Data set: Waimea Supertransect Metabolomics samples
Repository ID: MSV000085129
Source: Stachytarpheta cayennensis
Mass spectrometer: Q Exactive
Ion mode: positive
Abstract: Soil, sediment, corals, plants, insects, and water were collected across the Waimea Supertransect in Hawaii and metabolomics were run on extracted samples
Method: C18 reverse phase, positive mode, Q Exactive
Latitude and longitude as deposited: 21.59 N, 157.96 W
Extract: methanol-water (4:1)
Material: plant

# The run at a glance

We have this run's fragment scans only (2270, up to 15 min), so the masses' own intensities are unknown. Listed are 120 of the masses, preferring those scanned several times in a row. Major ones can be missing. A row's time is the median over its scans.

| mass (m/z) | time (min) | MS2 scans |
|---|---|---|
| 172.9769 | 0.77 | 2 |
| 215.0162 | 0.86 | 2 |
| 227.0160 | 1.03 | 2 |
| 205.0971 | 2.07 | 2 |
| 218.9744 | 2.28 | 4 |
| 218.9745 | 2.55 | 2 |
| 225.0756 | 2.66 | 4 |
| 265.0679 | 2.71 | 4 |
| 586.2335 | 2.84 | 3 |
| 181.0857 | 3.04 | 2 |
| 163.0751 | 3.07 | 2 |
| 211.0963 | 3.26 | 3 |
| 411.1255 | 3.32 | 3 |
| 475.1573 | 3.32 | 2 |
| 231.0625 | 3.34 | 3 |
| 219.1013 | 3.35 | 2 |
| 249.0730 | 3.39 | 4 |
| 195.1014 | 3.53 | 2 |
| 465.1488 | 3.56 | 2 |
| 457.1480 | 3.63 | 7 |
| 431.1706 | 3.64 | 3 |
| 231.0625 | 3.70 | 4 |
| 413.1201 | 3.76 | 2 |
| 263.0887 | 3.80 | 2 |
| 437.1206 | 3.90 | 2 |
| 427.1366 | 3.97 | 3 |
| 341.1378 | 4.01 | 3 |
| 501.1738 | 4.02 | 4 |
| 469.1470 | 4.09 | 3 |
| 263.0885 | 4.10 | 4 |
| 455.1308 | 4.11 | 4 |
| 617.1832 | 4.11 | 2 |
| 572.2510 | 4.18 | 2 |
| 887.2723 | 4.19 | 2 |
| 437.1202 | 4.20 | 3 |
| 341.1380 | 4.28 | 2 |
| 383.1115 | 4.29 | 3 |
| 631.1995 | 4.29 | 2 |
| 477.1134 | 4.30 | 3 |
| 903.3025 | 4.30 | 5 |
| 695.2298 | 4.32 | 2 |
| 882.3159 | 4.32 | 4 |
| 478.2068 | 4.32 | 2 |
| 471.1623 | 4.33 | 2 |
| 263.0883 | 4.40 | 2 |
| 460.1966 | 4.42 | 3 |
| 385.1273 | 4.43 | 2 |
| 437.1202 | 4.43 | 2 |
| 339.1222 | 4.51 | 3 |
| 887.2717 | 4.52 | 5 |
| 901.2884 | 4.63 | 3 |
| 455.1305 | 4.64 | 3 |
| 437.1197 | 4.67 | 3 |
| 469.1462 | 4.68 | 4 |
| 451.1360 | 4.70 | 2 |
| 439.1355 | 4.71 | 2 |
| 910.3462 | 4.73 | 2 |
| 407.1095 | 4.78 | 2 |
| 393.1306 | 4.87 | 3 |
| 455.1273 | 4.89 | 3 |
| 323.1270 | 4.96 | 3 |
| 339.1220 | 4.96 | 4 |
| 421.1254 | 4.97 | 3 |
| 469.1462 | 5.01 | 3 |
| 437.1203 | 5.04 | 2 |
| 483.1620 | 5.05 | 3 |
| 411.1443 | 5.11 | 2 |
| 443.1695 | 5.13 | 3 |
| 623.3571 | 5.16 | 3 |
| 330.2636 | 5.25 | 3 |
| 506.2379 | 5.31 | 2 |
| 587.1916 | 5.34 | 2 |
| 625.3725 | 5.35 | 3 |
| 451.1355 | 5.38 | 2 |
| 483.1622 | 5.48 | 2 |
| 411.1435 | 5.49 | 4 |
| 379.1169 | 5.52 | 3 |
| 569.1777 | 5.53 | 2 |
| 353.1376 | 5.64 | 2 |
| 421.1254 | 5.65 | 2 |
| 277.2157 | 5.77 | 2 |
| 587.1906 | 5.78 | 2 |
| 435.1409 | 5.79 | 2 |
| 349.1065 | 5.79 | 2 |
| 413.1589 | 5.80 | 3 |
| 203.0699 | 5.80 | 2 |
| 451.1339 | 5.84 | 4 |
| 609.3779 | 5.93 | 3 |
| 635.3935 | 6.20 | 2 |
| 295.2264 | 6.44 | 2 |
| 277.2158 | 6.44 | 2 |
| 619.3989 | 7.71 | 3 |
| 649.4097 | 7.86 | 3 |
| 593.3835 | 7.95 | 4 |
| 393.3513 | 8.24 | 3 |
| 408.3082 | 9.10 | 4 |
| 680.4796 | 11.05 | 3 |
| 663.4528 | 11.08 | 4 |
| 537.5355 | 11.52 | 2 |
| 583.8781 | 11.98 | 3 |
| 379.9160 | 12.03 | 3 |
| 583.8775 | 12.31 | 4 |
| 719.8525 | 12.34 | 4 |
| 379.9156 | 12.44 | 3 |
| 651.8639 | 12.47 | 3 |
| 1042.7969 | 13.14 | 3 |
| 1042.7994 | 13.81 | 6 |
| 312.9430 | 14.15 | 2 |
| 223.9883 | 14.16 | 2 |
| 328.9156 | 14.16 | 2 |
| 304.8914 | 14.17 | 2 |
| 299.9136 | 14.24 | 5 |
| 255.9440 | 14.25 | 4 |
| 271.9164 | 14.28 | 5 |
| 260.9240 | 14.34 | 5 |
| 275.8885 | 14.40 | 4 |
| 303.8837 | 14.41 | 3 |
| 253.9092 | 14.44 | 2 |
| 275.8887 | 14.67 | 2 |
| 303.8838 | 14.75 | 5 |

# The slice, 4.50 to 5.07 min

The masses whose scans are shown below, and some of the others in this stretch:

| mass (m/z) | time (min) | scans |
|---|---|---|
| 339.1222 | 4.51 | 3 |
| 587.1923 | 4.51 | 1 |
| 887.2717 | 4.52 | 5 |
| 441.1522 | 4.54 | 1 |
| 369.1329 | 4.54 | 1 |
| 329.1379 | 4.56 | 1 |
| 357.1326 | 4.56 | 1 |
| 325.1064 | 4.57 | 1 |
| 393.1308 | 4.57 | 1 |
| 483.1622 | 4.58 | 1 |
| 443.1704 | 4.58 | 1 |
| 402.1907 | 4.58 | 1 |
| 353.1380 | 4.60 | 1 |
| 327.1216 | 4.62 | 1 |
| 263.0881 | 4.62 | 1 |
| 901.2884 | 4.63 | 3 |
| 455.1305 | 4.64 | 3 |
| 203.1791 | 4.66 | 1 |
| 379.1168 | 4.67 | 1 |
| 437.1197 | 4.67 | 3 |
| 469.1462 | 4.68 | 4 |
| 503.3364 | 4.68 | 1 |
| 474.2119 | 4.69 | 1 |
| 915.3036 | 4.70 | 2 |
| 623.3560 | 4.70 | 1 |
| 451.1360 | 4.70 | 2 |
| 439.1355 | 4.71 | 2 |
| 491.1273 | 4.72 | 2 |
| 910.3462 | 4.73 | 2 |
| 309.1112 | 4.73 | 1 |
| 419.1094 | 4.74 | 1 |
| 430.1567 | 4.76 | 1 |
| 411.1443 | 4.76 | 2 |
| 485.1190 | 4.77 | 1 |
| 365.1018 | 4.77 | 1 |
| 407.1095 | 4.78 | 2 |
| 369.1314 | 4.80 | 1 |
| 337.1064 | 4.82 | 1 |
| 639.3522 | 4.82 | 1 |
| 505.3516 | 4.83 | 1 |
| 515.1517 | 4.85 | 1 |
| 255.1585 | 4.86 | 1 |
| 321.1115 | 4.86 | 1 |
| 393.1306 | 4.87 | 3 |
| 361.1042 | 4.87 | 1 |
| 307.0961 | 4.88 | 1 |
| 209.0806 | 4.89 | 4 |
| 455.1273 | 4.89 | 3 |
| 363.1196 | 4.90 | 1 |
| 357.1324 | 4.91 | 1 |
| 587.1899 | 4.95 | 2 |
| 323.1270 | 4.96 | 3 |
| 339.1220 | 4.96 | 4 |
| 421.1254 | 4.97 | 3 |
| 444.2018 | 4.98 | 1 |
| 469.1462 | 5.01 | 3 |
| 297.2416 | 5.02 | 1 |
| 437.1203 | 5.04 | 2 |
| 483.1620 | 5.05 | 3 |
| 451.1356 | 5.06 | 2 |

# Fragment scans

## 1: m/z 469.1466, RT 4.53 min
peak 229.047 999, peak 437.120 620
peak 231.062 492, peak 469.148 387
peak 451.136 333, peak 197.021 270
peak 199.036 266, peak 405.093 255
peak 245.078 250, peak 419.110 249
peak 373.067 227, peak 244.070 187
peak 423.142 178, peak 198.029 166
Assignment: Ion formula probably C23H26NaO9+. May be an in-source fragment. Estimated probability 0.76.

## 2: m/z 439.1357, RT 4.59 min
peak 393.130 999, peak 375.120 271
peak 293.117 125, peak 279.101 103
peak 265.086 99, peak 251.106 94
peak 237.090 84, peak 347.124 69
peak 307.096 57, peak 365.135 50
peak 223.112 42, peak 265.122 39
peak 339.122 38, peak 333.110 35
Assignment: Ion C22H24NaO8+, likely [M+Na]+ of C22H24O8; structure open. Estimated probability 0.71.
Candidates for C22H24O8 [M+Na]+, with the chance of each: C=C(C)C1Cc2oc(cc2C(=O)OC)C(C(=C)C)C2C=C(C(=O)O2)C(OC=O)C1O (in silico), p=9%; COCC1OC(=O)c2coc3c2C1(C)C1=C(C3O)C2CCC(=O)C2(C)CC1OC=O (in silico), p=4%; something else, p=87%

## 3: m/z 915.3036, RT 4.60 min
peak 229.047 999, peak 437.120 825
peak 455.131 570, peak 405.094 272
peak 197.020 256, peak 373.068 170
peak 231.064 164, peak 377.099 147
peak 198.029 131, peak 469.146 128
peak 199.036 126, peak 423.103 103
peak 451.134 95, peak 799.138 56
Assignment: Assigned product ions: 455.131 C22H24NaO9+, 437.120 C22H22NaO8+, 405.094 C21H18NaO7+, 229.047 C11H10NaO4+. Ion formula probably C46H52NaO18+. Estimated probability 0.80.

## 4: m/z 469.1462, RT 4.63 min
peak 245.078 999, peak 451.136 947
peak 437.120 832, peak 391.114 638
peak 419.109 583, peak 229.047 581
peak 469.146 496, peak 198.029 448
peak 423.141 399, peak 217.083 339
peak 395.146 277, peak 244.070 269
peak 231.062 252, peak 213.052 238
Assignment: Ion formula probably C23H26NaO9+. May be an in-source fragment. Estimated probability 0.79.

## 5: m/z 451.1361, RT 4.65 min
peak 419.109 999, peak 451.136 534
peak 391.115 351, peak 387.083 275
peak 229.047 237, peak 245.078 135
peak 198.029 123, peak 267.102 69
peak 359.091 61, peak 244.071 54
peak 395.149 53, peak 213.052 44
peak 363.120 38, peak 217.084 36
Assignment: Ion C23H24NaO8+, likely [M+Na]+ of C23H24O8; structure open. Estimated probability 0.88.

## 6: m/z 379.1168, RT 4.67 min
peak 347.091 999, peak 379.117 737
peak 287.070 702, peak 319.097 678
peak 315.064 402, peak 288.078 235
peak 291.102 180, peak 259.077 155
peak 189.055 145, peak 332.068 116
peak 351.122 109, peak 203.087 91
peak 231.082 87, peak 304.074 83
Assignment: Composition C22H19O6+; not identified further. Estimated probability 0.99.

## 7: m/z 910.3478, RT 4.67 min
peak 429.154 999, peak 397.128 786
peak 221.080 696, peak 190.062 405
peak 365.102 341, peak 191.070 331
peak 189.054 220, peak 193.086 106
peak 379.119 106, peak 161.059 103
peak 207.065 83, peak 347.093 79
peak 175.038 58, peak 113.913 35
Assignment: Ion formula probably C46H56NO18+. Another ion of the same compound would help confirm this. Estimated probability 0.88.

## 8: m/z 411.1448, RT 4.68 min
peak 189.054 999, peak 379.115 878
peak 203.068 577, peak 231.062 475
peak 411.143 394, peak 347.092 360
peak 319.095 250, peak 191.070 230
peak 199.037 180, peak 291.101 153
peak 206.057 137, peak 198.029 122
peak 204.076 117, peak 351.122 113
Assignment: Ion formula probably C23H23O7+. Another ion of the same compound would help confirm this.

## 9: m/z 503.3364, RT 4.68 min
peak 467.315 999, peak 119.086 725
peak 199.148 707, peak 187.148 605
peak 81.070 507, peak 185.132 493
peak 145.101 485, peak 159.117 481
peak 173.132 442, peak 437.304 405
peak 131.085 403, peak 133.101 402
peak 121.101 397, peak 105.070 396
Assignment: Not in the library, but it fragments like Platicodigenin (CC1(C)CCC2(C(=O)O)C(O)CC3(C)C(=CCC4C5(C)CC(O)C(O)C(CO)(CO)C5CCC43C)C2C1) offset by -18.0106 = -H2O. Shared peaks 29, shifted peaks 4. That gives C30H47O6+. Probably water lost: an anhydro form, or an in-source dehydration ion of the same compound; the site is not known. The formula is firmer than the structure.

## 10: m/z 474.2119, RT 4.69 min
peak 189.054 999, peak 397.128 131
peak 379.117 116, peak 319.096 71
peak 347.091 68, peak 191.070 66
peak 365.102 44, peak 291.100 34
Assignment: Ion formula probably C25H32NO8+. Estimated probability 0.65.

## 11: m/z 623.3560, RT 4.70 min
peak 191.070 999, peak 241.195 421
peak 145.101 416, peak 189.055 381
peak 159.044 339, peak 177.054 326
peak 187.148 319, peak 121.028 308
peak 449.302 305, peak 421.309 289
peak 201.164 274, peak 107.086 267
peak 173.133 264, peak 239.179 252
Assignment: Composition C37H51O8+; not identified further. Estimated probability 0.94.

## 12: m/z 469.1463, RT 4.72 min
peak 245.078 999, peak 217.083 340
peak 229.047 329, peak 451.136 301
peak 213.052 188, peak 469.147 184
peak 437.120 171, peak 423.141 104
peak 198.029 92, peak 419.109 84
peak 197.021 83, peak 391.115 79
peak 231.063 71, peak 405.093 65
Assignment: Ion formula probably C23H26NaO9+. Another ion of the same compound would help confirm this. Estimated probability 0.89.

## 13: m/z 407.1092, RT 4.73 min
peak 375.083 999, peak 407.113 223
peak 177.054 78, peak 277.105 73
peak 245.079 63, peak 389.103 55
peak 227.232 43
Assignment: Ion formula probably C21H20NaO7+. Estimated probability 0.76.

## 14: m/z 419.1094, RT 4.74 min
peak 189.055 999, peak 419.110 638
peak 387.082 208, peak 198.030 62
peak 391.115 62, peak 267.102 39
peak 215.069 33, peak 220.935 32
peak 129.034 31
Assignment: Fragments: 391.115 C21H20NaO6+, 189.055 C11H9O3+. Ion C22H20NaO7+, likely [M+Na]+ of C22H20O7; structure open. Estimated probability 0.87.

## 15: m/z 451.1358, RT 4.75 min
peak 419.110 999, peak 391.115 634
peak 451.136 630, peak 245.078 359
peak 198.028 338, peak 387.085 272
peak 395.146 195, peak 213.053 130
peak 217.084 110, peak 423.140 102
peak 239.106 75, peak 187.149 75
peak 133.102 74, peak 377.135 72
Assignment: Ion C23H24NaO8+, likely [M+Na]+ of C23H24O8; structure open. Estimated probability 0.87.

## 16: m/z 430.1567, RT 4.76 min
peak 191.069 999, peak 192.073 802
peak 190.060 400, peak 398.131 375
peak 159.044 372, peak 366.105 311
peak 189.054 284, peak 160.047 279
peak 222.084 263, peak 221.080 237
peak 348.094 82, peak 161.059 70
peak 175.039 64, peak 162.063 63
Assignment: Ion formula probably C23H25O8+. The selected precursor is its M+1 isotope peak.

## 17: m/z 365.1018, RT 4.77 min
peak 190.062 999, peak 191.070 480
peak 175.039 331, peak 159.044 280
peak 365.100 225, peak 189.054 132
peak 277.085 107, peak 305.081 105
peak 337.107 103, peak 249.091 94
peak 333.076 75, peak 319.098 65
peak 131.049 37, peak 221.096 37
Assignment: Neutral losses: CO to 337.107, C2H4O2 to 305.081.

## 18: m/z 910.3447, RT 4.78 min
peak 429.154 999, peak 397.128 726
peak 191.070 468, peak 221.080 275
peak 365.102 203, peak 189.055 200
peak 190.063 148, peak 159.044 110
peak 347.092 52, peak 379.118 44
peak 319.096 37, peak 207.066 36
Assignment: Ion formula probably C46H56NO18+. Another ion of the same compound would help confirm this. Estimated probability 0.70.

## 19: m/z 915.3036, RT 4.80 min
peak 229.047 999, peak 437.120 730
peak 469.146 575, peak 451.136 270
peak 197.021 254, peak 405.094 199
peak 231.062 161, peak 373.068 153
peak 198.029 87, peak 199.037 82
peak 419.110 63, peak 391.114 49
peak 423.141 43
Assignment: Ion formula probably C46H52NaO18+. Estimated probability 0.80.

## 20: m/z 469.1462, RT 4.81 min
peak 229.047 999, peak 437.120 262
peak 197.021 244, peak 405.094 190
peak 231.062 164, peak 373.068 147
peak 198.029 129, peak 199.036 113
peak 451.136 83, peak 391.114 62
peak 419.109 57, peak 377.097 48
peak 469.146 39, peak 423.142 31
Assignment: Ion formula probably C23H26NaO9+. May be an in-source fragment. Estimated probability 0.76.

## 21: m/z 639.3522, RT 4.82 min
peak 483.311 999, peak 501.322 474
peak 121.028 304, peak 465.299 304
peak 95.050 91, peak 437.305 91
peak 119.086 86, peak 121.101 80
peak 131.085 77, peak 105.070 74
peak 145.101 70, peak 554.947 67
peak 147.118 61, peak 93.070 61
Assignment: Ion formula probably C37H51O9+. Estimated probability 0.64.

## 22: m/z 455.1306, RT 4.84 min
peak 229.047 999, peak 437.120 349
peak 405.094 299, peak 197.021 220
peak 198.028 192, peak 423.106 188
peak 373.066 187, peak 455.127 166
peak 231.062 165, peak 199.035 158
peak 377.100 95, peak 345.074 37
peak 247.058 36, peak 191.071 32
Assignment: Ion formula probably C22H24NaO9+. Estimated probability 0.66.

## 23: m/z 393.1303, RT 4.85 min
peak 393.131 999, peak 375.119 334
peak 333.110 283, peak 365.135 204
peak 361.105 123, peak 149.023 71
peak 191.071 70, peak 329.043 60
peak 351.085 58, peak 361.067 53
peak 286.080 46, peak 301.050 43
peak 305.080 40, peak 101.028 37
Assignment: Fragments: 365.135 C20H22NaO5+, 361.105 C20H18NaO5+, 333.110 C19H18NaO4+, 149.023 C8H5O3+. Ion formula probably C21H22NaO6+. Estimated probability 0.55.

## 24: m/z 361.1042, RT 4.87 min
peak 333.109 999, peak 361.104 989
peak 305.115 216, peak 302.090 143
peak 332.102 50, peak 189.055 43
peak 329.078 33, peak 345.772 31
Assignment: Fragments: 333.109 C19H18NaO4+, 305.115 C18H18NaO3+. Ion formula probably C20H18NaO5+. Estimated probability 0.56.

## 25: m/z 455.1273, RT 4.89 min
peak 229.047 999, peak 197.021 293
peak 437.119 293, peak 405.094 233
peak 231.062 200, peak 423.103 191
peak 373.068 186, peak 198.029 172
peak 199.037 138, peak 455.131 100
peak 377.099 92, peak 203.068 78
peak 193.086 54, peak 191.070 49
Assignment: Neutral losses: H2O to 437.119, CH4O to 423.103.

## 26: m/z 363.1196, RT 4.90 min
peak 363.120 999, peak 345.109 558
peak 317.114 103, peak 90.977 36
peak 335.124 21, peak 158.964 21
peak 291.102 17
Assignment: Neutral losses: H2O to 345.109, CH2O2 to 317.114.

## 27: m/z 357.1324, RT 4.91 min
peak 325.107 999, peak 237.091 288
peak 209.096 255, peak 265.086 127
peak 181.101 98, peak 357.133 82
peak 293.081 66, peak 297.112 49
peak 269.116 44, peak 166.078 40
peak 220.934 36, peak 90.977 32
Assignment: Assigned ions: 325.107 C19H17O5+, 237.091 C16H13O2+. Ion C20H21O6+, likely [M+H]+ of C20H20O6; structure open. Estimated probability 0.85.

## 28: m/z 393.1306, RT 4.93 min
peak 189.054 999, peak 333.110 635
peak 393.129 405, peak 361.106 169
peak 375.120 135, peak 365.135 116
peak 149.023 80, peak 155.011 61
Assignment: Ion formula probably C21H22NaO6+. Estimated probability 0.68.

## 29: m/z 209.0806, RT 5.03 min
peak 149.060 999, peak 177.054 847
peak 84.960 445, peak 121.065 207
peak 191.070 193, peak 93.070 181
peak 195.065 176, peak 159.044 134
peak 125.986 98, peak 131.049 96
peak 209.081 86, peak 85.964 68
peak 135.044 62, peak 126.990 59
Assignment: Fragments: 191.070 C11H11O3+, 177.054 C10H9O3+, 149.060 C9H9O2+, 121.065 C8H9O+. Composition C11H13O4+; not identified further. Estimated probability 1.00.

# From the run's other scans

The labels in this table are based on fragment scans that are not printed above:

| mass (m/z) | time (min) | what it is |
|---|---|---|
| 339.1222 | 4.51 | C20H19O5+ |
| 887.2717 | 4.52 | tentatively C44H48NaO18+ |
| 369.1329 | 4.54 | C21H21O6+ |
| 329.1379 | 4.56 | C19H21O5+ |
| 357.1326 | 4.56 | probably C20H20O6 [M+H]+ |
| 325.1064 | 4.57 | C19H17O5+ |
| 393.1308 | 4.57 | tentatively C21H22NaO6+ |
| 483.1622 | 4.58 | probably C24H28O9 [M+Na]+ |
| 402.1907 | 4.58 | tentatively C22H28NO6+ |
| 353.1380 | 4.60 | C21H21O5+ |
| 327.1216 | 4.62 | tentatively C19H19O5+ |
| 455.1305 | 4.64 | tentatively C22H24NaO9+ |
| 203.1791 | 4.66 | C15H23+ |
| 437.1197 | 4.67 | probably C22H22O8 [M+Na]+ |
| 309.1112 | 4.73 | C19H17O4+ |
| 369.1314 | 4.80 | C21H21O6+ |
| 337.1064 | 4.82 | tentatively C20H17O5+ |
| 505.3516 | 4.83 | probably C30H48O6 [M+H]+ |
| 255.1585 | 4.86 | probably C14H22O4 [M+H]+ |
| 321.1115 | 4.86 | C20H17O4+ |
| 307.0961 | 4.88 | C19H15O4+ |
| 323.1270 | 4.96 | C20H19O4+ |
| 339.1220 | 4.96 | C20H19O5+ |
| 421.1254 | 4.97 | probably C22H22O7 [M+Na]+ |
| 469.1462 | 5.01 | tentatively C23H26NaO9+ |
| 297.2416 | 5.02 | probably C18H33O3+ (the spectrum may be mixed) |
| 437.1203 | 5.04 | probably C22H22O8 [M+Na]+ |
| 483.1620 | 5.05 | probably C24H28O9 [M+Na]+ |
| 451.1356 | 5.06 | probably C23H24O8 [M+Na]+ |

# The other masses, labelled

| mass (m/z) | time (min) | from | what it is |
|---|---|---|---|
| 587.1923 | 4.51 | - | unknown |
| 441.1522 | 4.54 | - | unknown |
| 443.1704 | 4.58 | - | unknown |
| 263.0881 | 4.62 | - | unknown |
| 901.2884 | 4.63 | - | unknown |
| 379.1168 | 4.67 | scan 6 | C22H19O6+ |
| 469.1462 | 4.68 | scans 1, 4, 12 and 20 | tentatively C23H26NaO9+ |
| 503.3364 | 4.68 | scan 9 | C30H47O6+ |
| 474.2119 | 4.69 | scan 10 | tentatively C25H32NO8+ |
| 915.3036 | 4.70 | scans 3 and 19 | tentatively C46H52NaO18+ |
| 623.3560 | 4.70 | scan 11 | C37H51O8+ |
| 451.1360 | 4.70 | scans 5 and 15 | probably C23H24O8 [M+Na]+ |
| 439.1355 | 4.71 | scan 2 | probably C22H24O8 [M+Na]+ |
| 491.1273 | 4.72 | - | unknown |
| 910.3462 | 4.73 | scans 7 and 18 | tentatively C46H56NO18+ |
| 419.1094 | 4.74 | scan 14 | probably C22H20O7 [M+Na]+ |
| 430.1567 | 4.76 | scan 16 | perhaps an isotope peak of C23H25O8+ |
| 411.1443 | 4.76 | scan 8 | tentatively C23H23O7+ |
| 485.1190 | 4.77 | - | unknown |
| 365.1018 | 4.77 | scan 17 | unknown |
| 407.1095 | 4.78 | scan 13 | tentatively C21H20NaO7+ |
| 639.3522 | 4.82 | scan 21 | tentatively C37H51O9+ |
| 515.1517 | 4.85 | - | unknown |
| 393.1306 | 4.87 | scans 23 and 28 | tentatively C21H22NaO6+ |
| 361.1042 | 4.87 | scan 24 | tentatively C20H18NaO5+ |
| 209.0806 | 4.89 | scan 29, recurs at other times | C11H13O4+ (perhaps background, or a peak's tail) |
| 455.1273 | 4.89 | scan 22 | tentatively C22H24NaO9+ |
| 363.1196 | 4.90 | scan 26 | unknown |
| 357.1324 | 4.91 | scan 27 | probably C20H20O6 [M+H]+ |
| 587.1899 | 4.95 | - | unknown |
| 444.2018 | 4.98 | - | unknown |